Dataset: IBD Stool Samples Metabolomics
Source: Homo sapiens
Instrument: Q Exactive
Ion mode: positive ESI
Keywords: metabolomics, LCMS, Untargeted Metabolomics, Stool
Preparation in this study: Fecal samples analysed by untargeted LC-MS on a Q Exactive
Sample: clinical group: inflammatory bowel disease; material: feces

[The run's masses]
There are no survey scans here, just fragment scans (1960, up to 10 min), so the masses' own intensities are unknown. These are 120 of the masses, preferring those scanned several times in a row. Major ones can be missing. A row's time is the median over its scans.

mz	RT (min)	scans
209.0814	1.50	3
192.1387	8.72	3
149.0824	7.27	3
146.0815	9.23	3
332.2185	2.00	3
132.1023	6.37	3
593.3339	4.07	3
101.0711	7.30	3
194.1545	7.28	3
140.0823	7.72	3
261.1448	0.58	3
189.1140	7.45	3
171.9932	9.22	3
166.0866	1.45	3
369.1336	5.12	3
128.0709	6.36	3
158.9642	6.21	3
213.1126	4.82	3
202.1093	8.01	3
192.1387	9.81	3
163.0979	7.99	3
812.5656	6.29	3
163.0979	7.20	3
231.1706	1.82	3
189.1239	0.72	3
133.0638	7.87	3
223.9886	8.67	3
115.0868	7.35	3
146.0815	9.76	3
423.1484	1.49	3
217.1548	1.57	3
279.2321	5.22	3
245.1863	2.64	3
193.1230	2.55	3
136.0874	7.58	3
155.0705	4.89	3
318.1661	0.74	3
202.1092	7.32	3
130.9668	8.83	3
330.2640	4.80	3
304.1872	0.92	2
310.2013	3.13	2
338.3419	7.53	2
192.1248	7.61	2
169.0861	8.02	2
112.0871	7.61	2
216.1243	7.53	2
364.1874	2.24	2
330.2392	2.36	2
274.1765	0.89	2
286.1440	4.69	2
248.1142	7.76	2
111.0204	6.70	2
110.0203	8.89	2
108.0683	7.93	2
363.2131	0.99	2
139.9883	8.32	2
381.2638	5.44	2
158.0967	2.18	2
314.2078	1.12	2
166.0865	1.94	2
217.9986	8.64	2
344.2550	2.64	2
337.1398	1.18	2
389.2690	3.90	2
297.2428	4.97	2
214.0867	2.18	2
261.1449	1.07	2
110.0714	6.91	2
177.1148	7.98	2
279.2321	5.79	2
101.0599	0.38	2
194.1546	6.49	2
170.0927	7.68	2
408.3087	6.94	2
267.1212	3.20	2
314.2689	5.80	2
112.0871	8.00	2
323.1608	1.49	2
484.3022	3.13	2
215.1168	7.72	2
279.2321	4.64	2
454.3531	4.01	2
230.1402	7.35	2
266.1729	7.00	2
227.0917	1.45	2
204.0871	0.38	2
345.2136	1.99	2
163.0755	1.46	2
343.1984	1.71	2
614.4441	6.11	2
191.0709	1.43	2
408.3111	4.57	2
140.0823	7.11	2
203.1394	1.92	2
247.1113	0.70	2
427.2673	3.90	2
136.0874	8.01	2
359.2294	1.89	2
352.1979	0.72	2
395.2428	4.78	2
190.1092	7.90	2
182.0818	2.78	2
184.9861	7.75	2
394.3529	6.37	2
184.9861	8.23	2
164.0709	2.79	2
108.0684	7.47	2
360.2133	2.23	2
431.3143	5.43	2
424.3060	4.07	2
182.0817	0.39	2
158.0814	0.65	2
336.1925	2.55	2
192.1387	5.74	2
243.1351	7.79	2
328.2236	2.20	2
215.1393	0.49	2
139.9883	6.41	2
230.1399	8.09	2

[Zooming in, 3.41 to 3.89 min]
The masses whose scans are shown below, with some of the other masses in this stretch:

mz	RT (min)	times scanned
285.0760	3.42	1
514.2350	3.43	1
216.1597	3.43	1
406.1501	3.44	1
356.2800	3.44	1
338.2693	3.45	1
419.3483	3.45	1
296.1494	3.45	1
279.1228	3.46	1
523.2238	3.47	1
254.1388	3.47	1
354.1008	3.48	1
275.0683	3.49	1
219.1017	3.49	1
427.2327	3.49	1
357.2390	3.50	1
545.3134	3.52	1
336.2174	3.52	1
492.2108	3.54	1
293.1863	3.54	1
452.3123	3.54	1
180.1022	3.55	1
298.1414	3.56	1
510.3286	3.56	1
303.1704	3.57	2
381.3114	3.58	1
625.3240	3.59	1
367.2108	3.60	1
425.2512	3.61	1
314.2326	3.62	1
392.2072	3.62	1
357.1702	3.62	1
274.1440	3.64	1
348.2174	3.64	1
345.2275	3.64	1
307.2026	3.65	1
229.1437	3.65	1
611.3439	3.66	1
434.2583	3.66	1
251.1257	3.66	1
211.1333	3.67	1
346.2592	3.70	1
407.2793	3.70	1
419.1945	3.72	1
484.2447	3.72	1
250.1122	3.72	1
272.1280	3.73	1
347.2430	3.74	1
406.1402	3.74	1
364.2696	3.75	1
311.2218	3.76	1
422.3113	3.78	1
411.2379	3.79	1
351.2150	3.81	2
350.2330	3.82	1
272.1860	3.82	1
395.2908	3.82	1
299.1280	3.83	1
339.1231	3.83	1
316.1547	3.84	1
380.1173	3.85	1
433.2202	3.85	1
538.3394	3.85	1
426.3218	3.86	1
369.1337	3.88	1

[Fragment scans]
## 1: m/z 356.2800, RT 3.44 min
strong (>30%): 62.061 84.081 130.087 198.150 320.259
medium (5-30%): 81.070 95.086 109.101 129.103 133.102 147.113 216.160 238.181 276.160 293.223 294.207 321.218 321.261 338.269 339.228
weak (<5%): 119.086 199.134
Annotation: A weak lead: NAE 18:2;O2, C20H37NO4, [M+H]+. Estimated probability 0.57.
Peak assignments:
- 62.061 C2H8NO+
- 81.070 C6H9+
- 84.081 C5H10N+
- 95.086 C7H11+
- 109.101 C8H13+
- 119.086 C9H11+
- 130.087 C6H12NO2+
- 133.102 C10H13+
- 198.150 C11H20NO2+
- 199.134 C11H19O3+
- 216.160 C11H22NO3+
- 238.181 C14H24NO2+
- 294.207 C17H28NO3+
- 320.259 C20H34NO2+ loss of 2 H2O
- 338.269 C20H36NO3+ loss of H2O

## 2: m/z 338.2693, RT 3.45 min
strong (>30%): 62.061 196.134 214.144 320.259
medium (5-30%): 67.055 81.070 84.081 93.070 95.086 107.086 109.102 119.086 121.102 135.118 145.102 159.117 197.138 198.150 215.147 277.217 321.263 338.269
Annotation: Comes out with scan 1, and together they fit one molecule, C20H37NO4, as [M+H]+ there and [M+H-H2O]+ here. So this ion is probably C20H36NO3+.
Peak assignments:
- 62.061 C2H8NO+
- 67.055 C5H7+
- 81.070 C6H9+
- 84.081 C5H10N+
- 93.070 C7H9+
- 95.086 C7H11+
- 107.086 C8H11+
- 109.102 C8H13+
- 119.086 C9H11+
- 121.102 C9H13+
- 135.118 C10H15+
- 145.102 C11H13+
- 159.117 C12H15+
- 196.134 C11H18NO2+
- 198.150 C11H20NO2+
- 214.144 C11H20NO3+
- 277.217 C18H29O2+ loss of C2H7NO
- 320.259 C20H34NO2+ loss of H2O
- 338.269 precursor

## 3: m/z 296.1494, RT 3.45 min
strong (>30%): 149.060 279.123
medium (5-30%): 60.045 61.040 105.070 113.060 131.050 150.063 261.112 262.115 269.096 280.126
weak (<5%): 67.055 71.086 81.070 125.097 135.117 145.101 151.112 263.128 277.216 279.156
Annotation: Ion formula C15H22NO5+; adduct and structure open. Estimated probability 1.00.
Peak assignments:
- 105.070 C8H9+
- 113.060 C6H9O2+
- 131.050 C9H7O+
- 149.060 C9H9O2+
- 261.112 C15H17O4+ loss of H2O + NH3
- 279.123 C15H19O5+ loss of NH3

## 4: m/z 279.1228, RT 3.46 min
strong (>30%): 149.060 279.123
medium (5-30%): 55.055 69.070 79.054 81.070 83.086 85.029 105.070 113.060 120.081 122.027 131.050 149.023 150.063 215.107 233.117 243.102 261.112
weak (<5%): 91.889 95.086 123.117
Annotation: Ion formula C15H19O5+; adduct and structure open. Estimated probability 0.98.
Peak assignments:
- 55.055 C4H7+
- 69.070 C5H9+
- 79.054 C6H7+
- 81.070 C6H9+
- 83.086 C6H11+
- 85.029 C4H5O2+
- 95.086 C7H11+
- 105.070 C8H9+
- 113.060 C6H9O2+
- 123.117 C9H15+
- 131.050 C9H7O+
- 149.023 C8H5O3+
- 149.060 C9H9O2+
- 215.107 C14H15O2+ loss of CH2O2 + H2O
- 233.117 C14H17O3+ loss of CH2O2
- 243.102 C15H15O3+ loss of 2 H2O
- 261.112 C15H17O4+ loss of H2O
- 279.123 precursor

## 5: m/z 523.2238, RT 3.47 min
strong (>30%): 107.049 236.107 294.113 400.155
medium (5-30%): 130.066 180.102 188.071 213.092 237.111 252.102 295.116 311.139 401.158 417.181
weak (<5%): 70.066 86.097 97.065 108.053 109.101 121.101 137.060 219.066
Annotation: Tentative composition C32H31N2O5+. Estimated probability 0.69.
Peak assignments:
- 70.066 C4H8N+
- 107.049 C7H7O+
- 130.066 C9H8N+
- 180.102 C10H14NO2+
- 188.071 C11H10NO2+
- 213.092 C14H13O2+
- 236.107 C16H14NO+
- 252.102 C16H14NO2+
- 294.113 C18H16NO3+
- 311.139 C18H19N2O3+
- 400.155 C25H22NO4+
- 417.181 C25H25N2O4+

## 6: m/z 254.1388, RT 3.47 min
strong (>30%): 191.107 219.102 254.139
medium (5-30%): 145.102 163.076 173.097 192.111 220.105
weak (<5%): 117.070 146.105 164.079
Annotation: [M+NH4]+ of C13H16O4: Ibuprofen carboxy acid, CC(Cc1ccc(C(C)C(=O)O)cc1)C(=O)O. Estimated probability 0.92. Class: Phenylpropanoic acids.
Possible structures for C13H16O4 [M+NH4]+ (probability):
- Ibuprofen carboxy acid, CC(Cc1ccc(C(C)C(=O)O)cc1)C(=O)O (0.92)
- none of these (0.08)
Peak assignments:
- 145.102 C11H13+
- 163.076 C10H11O2+ loss of C3H9NO2
- 173.097 C12H13O+
- 191.107 C12H15O2+ loss of CH5NO2
- 219.102 C13H15O3+ loss of H2O + NH3
- 254.139 precursor

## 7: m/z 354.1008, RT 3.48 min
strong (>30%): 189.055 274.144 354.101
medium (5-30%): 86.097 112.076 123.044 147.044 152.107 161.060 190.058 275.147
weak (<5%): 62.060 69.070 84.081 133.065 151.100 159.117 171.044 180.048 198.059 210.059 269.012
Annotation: C16H20NO6S+; most likely C16H19NO6S as [M+H]+. No structure assigned. Estimated probability 0.97.
Possible structures for C16H19NO6S [M+H]+ (probability):
- O=C(C=CC=Cc1ccc(O)c(OS(=O)(=O)O)c1)N1CCCCC1 (in silico) (0.08)
- O=C(C=CC=Cc1ccc(OS(=O)(=O)O)c(O)c1)N1CCCCC1 (in silico) (0.07)
- none of these (0.85)
Peak assignments:
- 84.081 C5H10N+
- 86.097 C5H12N+
- 112.076 C6H10NO+
- 123.044 C7H7O2+
- 147.044 C9H7O2+
- 152.107 C9H14NO+
- 161.060 C10H9O2+
- 189.055 C11H9O3+
- 274.144 C16H20NO3+ loss of SO3
- 354.101 precursor

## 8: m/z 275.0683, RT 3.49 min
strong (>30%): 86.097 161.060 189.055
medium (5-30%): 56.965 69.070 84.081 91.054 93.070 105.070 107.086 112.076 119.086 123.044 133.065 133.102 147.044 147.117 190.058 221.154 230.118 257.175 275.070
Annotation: Elutes with scan 6, and together they fit one molecule, C13H16O4, as [M+NH4]+ there and [M+K]+ here. From this scan alone: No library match. No formula scored well. By mass alone: 133.102 C10H13+, 123.044 C7H7O2+, 119.086 C9H11+, 112.076 C6H10NO+, 107.086 C8H11+, 105.070 C8H9+, 93.070 C7H9+, 91.054 C7H7+, 86.097 C5H12N+, 84.081 C5H10N+, 69.070 C5H9+. Commonly read as 86.097 (leucine or isoleucine immonium), though other structures fit.

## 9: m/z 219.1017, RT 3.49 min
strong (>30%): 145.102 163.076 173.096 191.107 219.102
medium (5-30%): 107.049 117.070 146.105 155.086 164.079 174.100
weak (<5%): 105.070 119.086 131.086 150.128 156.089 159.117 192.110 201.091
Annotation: Elutes with scan 6, and the two masses fit one molecule, C13H16O4, as [M+NH4]+ there and [M+H-H2O]+ here. So this ion is probably C13H15O3+.
Peak assignments:
- 107.049 C7H7O+
- 117.070 C9H9+
- 119.086 C9H11+
- 145.102 C11H13+ loss of C2H2O3
- 155.086 C12H11+ loss of CH2O2 + H2O
- 163.076 C10H11O2+ loss of C3H4O
- 173.096 C12H13O+ loss of CH2O2
- 191.107 C12H15O2+ loss of CO
- 219.102 precursor

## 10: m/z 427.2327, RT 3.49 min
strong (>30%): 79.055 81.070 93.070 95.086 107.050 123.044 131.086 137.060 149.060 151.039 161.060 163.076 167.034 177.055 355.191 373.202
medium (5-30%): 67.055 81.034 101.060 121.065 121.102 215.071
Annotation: C22H35O8+; most likely C22H34O8 as [M+H]+. No structure assigned. Estimated probability 0.98.
Peak assignments:
- 67.055 C5H7+
- 79.055 C6H7+
- 81.034 C5H5O+
- 81.070 C6H9+
- 93.070 C7H9+
- 95.086 C7H11+
- 101.060 C5H9O2+
- 107.050 C7H7O+
- 121.065 C8H9O+
- 121.102 C9H13+
- 123.044 C7H7O2+
- 131.086 C10H11+
- 137.060 C8H9O2+
- 149.060 C9H9O2+
- 151.039 C8H7O3+
- 161.060 C10H9O2+
- 163.076 C10H11O2+
- 167.034 C8H7O4+
- 177.055 C10H9O3+
- 215.071 C13H11O3+
- 355.191 C22H27O4+
- 373.202 C22H29O5+ loss of 3 H2O

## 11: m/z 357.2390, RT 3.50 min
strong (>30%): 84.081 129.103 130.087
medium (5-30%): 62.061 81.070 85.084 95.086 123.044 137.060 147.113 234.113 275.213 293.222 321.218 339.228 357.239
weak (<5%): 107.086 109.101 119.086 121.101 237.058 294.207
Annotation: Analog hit: FA 12:2 amide of lysine | [M+H]+ | delta +31.9898 | +O2. So [M+H]+ of C18H32N2O5. The scaffold is a hypothesis.
Peak assignments:
- 81.070 C6H9+
- 84.081 C5H10N+
- 95.086 C7H11+
- 107.086 C8H11+
- 109.101 C8H13+
- 119.086 C9H11+
- 121.101 C9H13+
- 123.044 C7H7O2+
- 129.103 C6H13N2O+
- 130.087 C6H12NO2+
- 137.060 C8H9O2+
- 147.113 C6H15N2O2+
- 294.207 C17H28NO3+ loss of CH5NO2
- 321.218 C18H29N2O3+ loss of 2 H2O
- 339.228 C18H31N2O4+ loss of H2O
- 357.239 precursor

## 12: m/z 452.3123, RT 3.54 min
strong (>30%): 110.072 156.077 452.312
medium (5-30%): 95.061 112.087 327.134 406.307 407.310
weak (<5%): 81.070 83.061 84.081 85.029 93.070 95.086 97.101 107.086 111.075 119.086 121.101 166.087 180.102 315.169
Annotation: C24H42N3O5+; most likely C24H41N3O5 as [M+H]+. No structure assigned. Estimated probability 0.91.
Possible structures for C24H41N3O5 [M+H]+ (probability):
- O=C(O)CCCCCCCCCCCCCCCCC(=O)NC(Cc1cnc[nH]1)C(=O)O (in silico) (0.12)
- O=C(CCCCCCCC1OC1CCCCCCCCO)NC(Cc1cnc[nH]1)C(=O)O (in silico) (0.04)
- none of these (0.84)
Peak assignments:
- 81.070 C6H9+
- 83.061 C4H7N2+
- 84.081 C5H10N+
- 85.029 C4H5O2+
- 95.061 C5H7N2+
- 95.086 C7H11+
- 97.101 C7H13+
- 107.086 C8H11+
- 110.072 C5H8N3+
- 112.087 C5H10N3+
- 121.101 C9H13+
- 156.077 C6H10N3O2+
- 180.102 C10H14NO2+
- 406.307 C23H40N3O3+ loss of CH2O2
- 452.312 precursor

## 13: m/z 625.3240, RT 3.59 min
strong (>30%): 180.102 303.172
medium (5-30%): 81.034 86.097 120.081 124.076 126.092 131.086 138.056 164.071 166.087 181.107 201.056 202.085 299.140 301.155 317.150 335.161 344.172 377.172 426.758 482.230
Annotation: C33H45N4O8+; most likely C33H44N4O8 as [M+H]+. No structure assigned. Estimated probability 0.93.
Peak assignments:
- 81.034 C5H5O+
- 86.097 C5H12N+
- 120.081 C8H10N+
- 124.076 C7H10NO+
- 126.092 C7H12NO+
- 131.086 C10H11+
- 138.056 C7H8NO2+
- 164.071 C9H10NO2+
- 166.087 C9H12NO2+
- 180.102 C10H14NO2+
- 201.056 C12H9O3+
- 299.140 C17H19N2O3+
- 301.155 C17H21N2O3+
- 303.172 C17H23N2O3+
- 317.150 C17H21N2O4+
- 335.161 C17H23N2O5+
- 344.172 C16H26NO7+
- 377.172 C19H25N2O6+
- 482.230 C26H32N3O6+

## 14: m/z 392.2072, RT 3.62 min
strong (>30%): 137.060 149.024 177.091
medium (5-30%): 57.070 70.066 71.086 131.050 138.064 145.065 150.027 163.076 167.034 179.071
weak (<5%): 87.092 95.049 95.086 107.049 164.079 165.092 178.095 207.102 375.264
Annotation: [M+NH4]+ of C21H26O6; best candidate, uncertain: Hexahydrocurcumin, COc1cc(CCC(=O)CC(O)CCc2ccc(O)c(OC)c2)ccc1O. Estimated probability 0.54.
Possible structures for C21H26O6 [M+NH4]+ (probability):
- Hexahydrocurcumin, COc1cc(CCC(=O)CC(O)CCc2ccc(O)c(OC)c2)ccc1O (0.54)
- none of these (0.46)
Peak assignments:
- 57.070 C4H9+
- 71.086 C5H11+
- 131.050 C9H7O+
- 137.060 C8H9O2+
- 145.065 C10H9O+
- 149.024 C8H5O3+
- 163.076 C10H11O2+
- 167.034 C8H7O4+
- 177.091 C11H13O2+
- 179.071 C10H11O3+

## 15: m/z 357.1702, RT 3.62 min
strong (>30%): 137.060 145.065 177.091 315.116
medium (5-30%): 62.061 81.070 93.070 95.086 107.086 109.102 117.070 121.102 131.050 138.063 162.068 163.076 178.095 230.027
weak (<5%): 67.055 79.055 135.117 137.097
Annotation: Appears at about the same time as scan 14, and the two masses fit one molecule, C21H26O6, as [M+NH4]+ there and [M+H-H2O]+ here. [M+H-H2O]+ of C21H26O6; best candidate, uncertain: Hexahydrocurcumin, COc1cc(CCC(=O)CC(O)CCc2ccc(O)c(OC)c2)ccc1O. Estimated probability 0.69.
Possible structures (probability):
- Hexahydrocurcumin, COc1cc(CCC(=O)CC(O)CCc2ccc(O)c(OC)c2)ccc1O as [M+H-H2O]+ (0.69)
- Gingerenone A, COc1cc(CCC=CC(=O)CCc2ccc(O)c(OC)c2)ccc1O as [M+H]+ (0.04)
- none of these (0.27)
Peak assignments:
- 67.055 C5H7+
- 81.070 C6H9+
- 93.070 C7H9+
- 95.086 C7H11+
- 107.086 C8H11+
- 109.102 C8H13+
- 117.070 C9H9+
- 121.102 C9H13+
- 131.050 C9H7O+
- 135.117 C10H15+
- 137.060 C8H9O2+
- 137.097 C9H13O+
- 145.065 C10H9O+
- 163.076 C10H11O2+
- 177.091 C11H13O2+

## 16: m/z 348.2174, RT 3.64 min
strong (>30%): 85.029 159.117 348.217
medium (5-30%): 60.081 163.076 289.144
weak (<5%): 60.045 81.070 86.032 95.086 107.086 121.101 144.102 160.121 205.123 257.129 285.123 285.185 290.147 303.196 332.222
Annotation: Ion formula C20H30NO4+; adduct and structure open. Estimated probability 1.00.
Peak assignments:
- 60.081 C3H10N+
- 85.029 C4H5O2+
- 159.117 C12H15+
- 163.076 C10H11O2+
- 205.123 C13H17O2+
- 289.144 C17H21O4+ loss of C3H9N
- 348.217 precursor

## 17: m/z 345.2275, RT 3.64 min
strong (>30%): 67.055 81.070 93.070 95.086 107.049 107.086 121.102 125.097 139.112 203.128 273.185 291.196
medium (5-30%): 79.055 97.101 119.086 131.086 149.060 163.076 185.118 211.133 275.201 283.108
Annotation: C18H33O6+; most likely C18H32O6 as [M+H]+. No structure assigned. Estimated probability 0.95.
Possible structures for C18H32O6 [M+H]+ (probability):
- delta14-9-PhytoF, CCC(O)C=CC(O)C1CC(O)C(CCCCCCCC(=O)O)O1 (0.13)
- FA 18:2+4O, CCC(O)C1CC(O)C(C=CC(O)CCCCCCCC(=O)O)O1 (0.08)
- delta10-13-PhytoF, CCC1OC(C(O)C=CC(O)CCCCCCCC(=O)O)CC1O (0.06)
- delta14-10-PhytoF, CCC(O)C=CC1OC(C(O)CCCCCCCC(=O)O)CC1O (0.04)
- none of these (0.69)
Peak assignments:
- 67.055 C5H7+
- 79.055 C6H7+
- 81.070 C6H9+
- 93.070 C7H9+
- 95.086 C7H11+
- 97.101 C7H13+
- 107.049 C7H7O+
- 107.086 C8H11+
- 119.086 C9H11+
- 121.102 C9H13+
- 125.097 C8H13O+
- 131.086 C10H11+
- 139.112 C9H15O+
- 149.060 C9H9O2+
- 163.076 C10H11O2+
- 185.118 C10H17O3+
- 203.128 C10H19O4+
- 211.133 C12H19O3+
- 273.185 C18H25O2+
- 291.196 C18H27O3+ loss of 3 H2O

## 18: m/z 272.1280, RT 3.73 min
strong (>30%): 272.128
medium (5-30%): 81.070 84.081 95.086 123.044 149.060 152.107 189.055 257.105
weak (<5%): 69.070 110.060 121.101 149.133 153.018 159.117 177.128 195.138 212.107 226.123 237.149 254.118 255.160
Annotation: Tentative composition C16H18NO3+. Estimated probability 0.90.
Peak assignments:
- 69.070 C5H9+
- 81.070 C6H9+
- 84.081 C5H10N+
- 95.086 C7H11+
- 110.060 C6H8NO+
- 121.101 C9H13+
- 123.044 C7H7O2+
- 149.060 C9H9O2+
- 152.107 C9H14NO+
- 159.117 C12H15+
- 189.055 C11H9O3+ loss of C5H9N
- 212.107 C14H14NO+ loss of C2H4O2
- 226.123 C15H16NO+ loss of CH2O2
- 254.118 C16H16NO2+ loss of H2O
- 257.105 C15H15NO3+•
- 272.128 precursor

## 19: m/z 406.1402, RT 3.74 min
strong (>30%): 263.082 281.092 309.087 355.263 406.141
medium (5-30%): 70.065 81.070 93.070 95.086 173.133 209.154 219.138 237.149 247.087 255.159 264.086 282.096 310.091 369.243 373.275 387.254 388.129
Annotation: C22H20N3O5+; most likely C22H19N3O5 as [M+H]+. No structure assigned. Estimated probability 0.93.
Possible structures for C22H19N3O5 [M+H]+ (probability):
- O=C(O)C1CCCN1C(=O)c1cc2c([nH]c3ccccc32)c(-c2ccc(CO)o2)n1 (in silico) (0.16)
- O=C(O)C1CCCN1C(=O)c1cccc(Nc2c(Nc3ccccc3)c(=O)c2=O)c1 (0.04)
- none of these (0.80)
Peak assignments:
- 70.065 C4H8N+
- 81.070 C6H9+
- 93.070 C7H9+
- 95.086 C7H11+
- 247.087 C16H11N2O+
- 263.082 C16H11N2O2+
- 281.092 C16H13N2O3+
- 309.087 C17H13N2O4+ loss of C5H7NO
- 388.129 C22H18N3O4+ loss of H2O
- 406.141 precursor

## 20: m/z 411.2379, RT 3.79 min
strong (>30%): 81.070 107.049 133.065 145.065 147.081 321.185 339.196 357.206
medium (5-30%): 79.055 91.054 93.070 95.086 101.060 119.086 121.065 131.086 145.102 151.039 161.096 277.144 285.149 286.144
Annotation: C22H35O7+; most likely C22H34O7 as [M+H]+. No structure assigned. Estimated probability 0.99.
Peak assignments:
- 79.055 C6H7+
- 81.070 C6H9+
- 91.054 C7H7+
- 93.070 C7H9+
- 95.086 C7H11+
- 101.060 C5H9O2+
- 107.049 C7H7O+
- 119.086 C9H11+
- 121.065 C8H9O+
- 131.086 C10H11+
- 133.065 C9H9O+
- 145.065 C10H9O+
- 145.102 C11H13+
- 147.081 C10H11O+
- 151.039 C8H7O3+
- 161.096 C11H13O+
- 277.144 C16H21O4+
- 321.185 C22H25O2+
- 339.196 C22H27O3+
- 357.206 C22H29O4+ loss of 3 H2O

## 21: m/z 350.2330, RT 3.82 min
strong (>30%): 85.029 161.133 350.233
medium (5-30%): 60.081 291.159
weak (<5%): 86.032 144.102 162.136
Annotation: Ion formula C20H32NO4+; adduct and structure open. Estimated probability 1.00. Class: Fatty Acyls.
Peak assignments:
- 60.081 C3H10N+
- 85.029 C4H5O2+
- 161.133 C12H17+
- 291.159 C17H23O4+ loss of C3H9N
- 350.233 precursor

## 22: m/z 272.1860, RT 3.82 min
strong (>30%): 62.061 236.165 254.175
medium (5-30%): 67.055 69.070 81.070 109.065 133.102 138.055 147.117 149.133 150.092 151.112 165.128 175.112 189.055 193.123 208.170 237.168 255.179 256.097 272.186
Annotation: A weak lead: NAE 12:2;O2, C14H25NO4, [M+H]+. Estimated probability 0.51.
Peak assignments:
- 62.061 C2H8NO+
- 67.055 C5H7+
- 69.070 C5H9+
- 81.070 C6H9+
- 109.065 C7H9O+
- 133.102 C10H13+
- 138.055 C7H8NO2+
- 147.117 C11H15+
- 149.133 C11H17+
- 151.112 C10H15O+
- 165.128 C11H17O+
- 175.112 C12H15O+
- 193.123 C12H17O2+
- 208.170 C13H22NO+ loss of CH2O2 + H2O
- 236.165 C14H22NO2+ loss of 2 H2O
- 254.175 C14H24NO3+ loss of H2O
- 272.186 precursor

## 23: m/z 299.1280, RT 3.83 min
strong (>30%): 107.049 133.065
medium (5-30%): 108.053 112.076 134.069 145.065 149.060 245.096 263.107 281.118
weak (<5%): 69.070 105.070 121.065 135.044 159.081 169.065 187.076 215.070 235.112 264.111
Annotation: [M+H]+ of Enterolactone (C18H18O4); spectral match. O=C1OCC(Cc2cccc(O)c2)C1Cc1cccc(O)c1.
Peak assignments:
- 105.070 C8H9+
- 107.049 C7H7O+
- 121.065 C8H9O+
- 133.065 C9H9O+
- 135.044 C8H7O2+
- 145.065 C10H9O+
- 149.060 C9H9O2+
- 159.081 C11H11O+
- 169.065 C12H9O+
- 187.076 C12H11O2+
- 235.112 C17H15O+ loss of CH2O2 + H2O
- 245.096 C18H13O+ loss of 3 H2O
- 263.107 C18H15O2+ loss of 2 H2O
- 281.118 C18H17O3+ loss of H2O

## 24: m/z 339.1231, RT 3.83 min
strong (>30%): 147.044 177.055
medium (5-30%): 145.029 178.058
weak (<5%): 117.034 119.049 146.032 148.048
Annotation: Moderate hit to Demethoxycurcumin, COc1cc(C=CC(=O)CC(=O)C=Cc2ccc(O)cc2)ccc1O; C20H18O5 as [M+H]+. The formula is firmer than the structure.
Peak assignments:
- 117.034 C8H5O+
- 119.049 C8H7O+
- 145.029 C9H5O2+
- 147.044 C9H7O2+
- 177.055 C10H9O3+

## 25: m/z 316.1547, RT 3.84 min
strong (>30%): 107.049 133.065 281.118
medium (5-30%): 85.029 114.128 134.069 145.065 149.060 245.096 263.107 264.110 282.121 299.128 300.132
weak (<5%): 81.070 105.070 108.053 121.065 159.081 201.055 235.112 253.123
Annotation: Comes out with scan 23, and together they fit one molecule, C18H18O4, as [M+H]+ there and [M+NH4]+ here. The ion is then C18H22NO4+.
Peak assignments:
- 85.029 C4H5O2+
- 107.049 C7H7O+
- 133.065 C9H9O+
- 145.065 C10H9O+
- 149.060 C9H9O2+
- 201.055 C12H9O3+
- 245.096 C18H13O+
- 263.107 C18H15O2+ loss of 2 H2O + NH3
- 281.118 C18H17O3+ loss of H2O + NH3
- 299.128 C18H19O4+ loss of NH3

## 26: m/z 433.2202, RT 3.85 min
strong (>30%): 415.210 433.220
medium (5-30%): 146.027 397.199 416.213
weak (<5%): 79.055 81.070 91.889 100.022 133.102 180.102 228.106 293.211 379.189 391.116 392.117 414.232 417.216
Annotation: Appears at about the same time as scan 20, and together they fit one molecule, C22H34O7, as [M+H]+ there and [M+Na]+ here. That would make the ion C22H34NaO7+.
Peak assignments:
- 415.210 C22H32NaO6+ loss of H2O
- 433.220 precursor

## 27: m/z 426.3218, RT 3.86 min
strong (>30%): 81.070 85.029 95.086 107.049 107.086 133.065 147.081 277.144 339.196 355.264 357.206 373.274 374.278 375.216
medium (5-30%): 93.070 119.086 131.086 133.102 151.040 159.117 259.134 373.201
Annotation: C24H44NO5+; most likely C24H40O5 as [M+NH4]+. No structure assigned. A better scan would help confirm this. Estimated probability 0.91.
Possible structures for C24H40O5 [M+NH4]+ (probability):
- CC(CCC(=O)O)C1CCC2C3C(CCC12C)C1(C)CCC(O)CC1CC3(O)O (0.07)
- CC(CCC(=O)O)C1CCC2C3C(O)CC4CC(O)CCC4(C)C3C(O)CC12C (0.06)
- CC(CCC(=O)O)C1CCC2C3CCC4CC(O)(O)CCC4(C)C3CC(O)C12C (0.03)
- CC(CCC(=O)O)C1CC(O)C2C3CCC4CC(O)CCC4(C)C3C(O)CC12C (0.03)
- 6a,12a-Dihydroxylithocholic acid, CC(CCC(=O)O)C1CCC2C3CC(O)C4CC(O)CCC4(C)C3CC(O)C12C (0.03)
- none of these (0.78)
Peak assignments:
- 81.070 C6H9+
- 85.029 C4H5O2+
- 93.070 C7H9+
- 95.086 C7H11+
- 107.049 C7H7O+
- 107.086 C8H11+
- 119.086 C9H11+
- 131.086 C10H11+
- 133.065 C9H9O+
- 133.102 C10H13+
- 147.081 C10H11O+
- 151.040 C8H7O3+
- 159.117 C12H15+
- 355.264 C24H35O2+
- 373.274 C24H37O3+ loss of 2 H2O + NH3

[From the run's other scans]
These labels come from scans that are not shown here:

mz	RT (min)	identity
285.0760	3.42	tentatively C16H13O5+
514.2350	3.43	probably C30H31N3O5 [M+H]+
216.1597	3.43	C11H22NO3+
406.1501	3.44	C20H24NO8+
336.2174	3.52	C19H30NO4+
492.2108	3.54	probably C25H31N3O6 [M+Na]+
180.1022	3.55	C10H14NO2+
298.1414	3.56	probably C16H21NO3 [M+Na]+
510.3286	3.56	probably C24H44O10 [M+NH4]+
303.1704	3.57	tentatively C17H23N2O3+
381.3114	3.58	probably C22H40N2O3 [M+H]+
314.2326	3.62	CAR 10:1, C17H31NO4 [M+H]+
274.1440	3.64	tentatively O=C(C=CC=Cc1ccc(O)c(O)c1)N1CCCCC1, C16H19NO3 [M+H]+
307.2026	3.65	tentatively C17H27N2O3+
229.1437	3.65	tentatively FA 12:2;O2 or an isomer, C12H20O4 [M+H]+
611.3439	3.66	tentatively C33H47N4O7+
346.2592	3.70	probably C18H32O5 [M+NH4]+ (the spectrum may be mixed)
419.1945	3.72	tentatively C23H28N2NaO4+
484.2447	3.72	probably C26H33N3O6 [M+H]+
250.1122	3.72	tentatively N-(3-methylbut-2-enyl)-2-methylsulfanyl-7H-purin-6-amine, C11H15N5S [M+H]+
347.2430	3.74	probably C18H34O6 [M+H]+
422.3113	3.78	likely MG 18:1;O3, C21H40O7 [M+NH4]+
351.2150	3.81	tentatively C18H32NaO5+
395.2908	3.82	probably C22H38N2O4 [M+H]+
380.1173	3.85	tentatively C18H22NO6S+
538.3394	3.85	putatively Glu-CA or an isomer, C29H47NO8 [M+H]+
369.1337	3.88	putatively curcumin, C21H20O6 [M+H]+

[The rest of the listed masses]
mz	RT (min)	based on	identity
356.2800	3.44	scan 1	tentatively NAE 18:2;O2, C20H37NO4 [M+H]+
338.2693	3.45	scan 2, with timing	probably [M+H-H2O]+ of the molecule that gives 356.2800 (tentatively NAE 18:2;O2)
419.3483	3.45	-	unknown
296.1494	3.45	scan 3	C15H22NO5+
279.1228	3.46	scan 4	C15H19O5+
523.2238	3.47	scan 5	tentatively C32H31N2O5+
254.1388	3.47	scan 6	Ibuprofen carboxy acid, C13H16O4 [M+NH4]+
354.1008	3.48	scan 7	probably C16H19NO6S [M+H]+
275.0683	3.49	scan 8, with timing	probably [M+K]+ of the molecule that gives 254.1388 (Ibuprofen carboxy acid)
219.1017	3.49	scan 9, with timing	probably [M+H-H2O]+ of the molecule that gives 254.1388 (Ibuprofen carboxy acid)
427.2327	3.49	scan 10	probably C22H34O8 [M+H]+
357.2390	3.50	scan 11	probably C18H32N2O5 [M+H]+
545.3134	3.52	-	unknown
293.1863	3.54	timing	probably [M+NH4]+ of the molecule that gives 298.1414 (C16H21NO3)
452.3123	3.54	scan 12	probably C24H41N3O5 [M+H]+
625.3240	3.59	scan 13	probably C33H44N4O8 [M+H]+
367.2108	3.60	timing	probably [M+Na]+ of the molecule that gives 345.2275 (C18H32O6)
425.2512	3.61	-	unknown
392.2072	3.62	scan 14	tentatively Hexahydrocurcumin, C21H26O6 [M+NH4]+
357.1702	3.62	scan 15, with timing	probably [M+H-H2O]+ of the molecule that gives 392.2072 (tentatively Hexahydrocurcumin)
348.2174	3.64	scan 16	C20H30NO4+
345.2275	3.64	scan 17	probably C18H32O6 [M+H]+
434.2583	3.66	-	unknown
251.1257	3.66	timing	probably [M+Na]+ of the molecule that gives 229.1437 (tentatively FA 12:2;O2 or an isomer)
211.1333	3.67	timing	probably [M+H-H2O]+ of the molecule that gives 229.1437 (tentatively FA 12:2;O2 or an isomer)
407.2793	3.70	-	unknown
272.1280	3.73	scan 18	tentatively C16H18NO3+
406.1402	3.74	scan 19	probably C22H19N3O5 [M+H]+
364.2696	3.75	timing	probably [M+NH4]+ of the molecule that gives 347.2430 (C18H34O6)
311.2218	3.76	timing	probably [M+H-2H2O]+ of the molecule that gives 347.2430 (C18H34O6)
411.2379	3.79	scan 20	probably C22H34O7 [M+H]+
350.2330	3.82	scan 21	C20H32NO4+
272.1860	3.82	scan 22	tentatively NAE 12:2;O2, C14H25NO4 [M+H]+
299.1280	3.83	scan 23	putatively Enterolactone, C18H18O4 [M+H]+
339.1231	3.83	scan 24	tentatively Demethoxycurcumin or an isomer, C20H18O5 [M+H]+
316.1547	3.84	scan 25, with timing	probably [M+NH4]+ of the molecule that gives 299.1280 (putatively Enterolactone)
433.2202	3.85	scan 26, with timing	probably [M+Na]+ of the molecule that gives 411.2379 (C22H34O7)
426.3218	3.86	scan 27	probably C24H40O5 [M+NH4]+

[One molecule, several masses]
- At 3.44 min, 2 masses probably come from one molecule, tentatively NAE 18:2;O2 (C20H37NO4): 356.2800 [M+H]+ and 338.2693 [M+H-H2O]+.
- At 3.47 min, 3 masses probably come from one molecule, Ibuprofen carboxy acid (C13H16O4): 254.1388 [M+NH4]+, 275.0683 [M+K]+ and 219.1017 [M+H-H2O]+.
- At 3.56 min, 2 masses probably come from one molecule, C16H21NO3: 298.1414 [M+Na]+ and 293.1863 [M+NH4]+.
- At 3.62 min, 2 masses probably come from one molecule, tentatively Hexahydrocurcumin (C21H26O6): 392.2072 [M+NH4]+ and 357.1702 [M+H-H2O]+.
- At 3.64 min, 2 masses probably come from one molecule, C18H32O6: 345.2275 [M+H]+ and 367.2108 [M+Na]+.
- At 3.65 min, 3 masses probably come from one molecule, tentatively FA 12:2;O2 or an isomer (C12H20O4): 229.1437 [M+H]+, 251.1257 [M+Na]+ and 211.1333 [M+H-H2O]+.
- At 3.74 min, 3 masses probably come from one molecule, C18H34O6: 347.2430 [M+H]+, 364.2696 [M+NH4]+ and 311.2218 [M+H-2H2O]+.
- At 3.79 min, 2 masses probably come from one molecule, C22H34O7: 411.2379 [M+H]+ and 433.2202 [M+Na]+.
- At 3.83 min, 2 masses probably come from one molecule, putatively Enterolactone (C18H18O4): 299.1280 [M+H]+ and 316.1547 [M+NH4]+.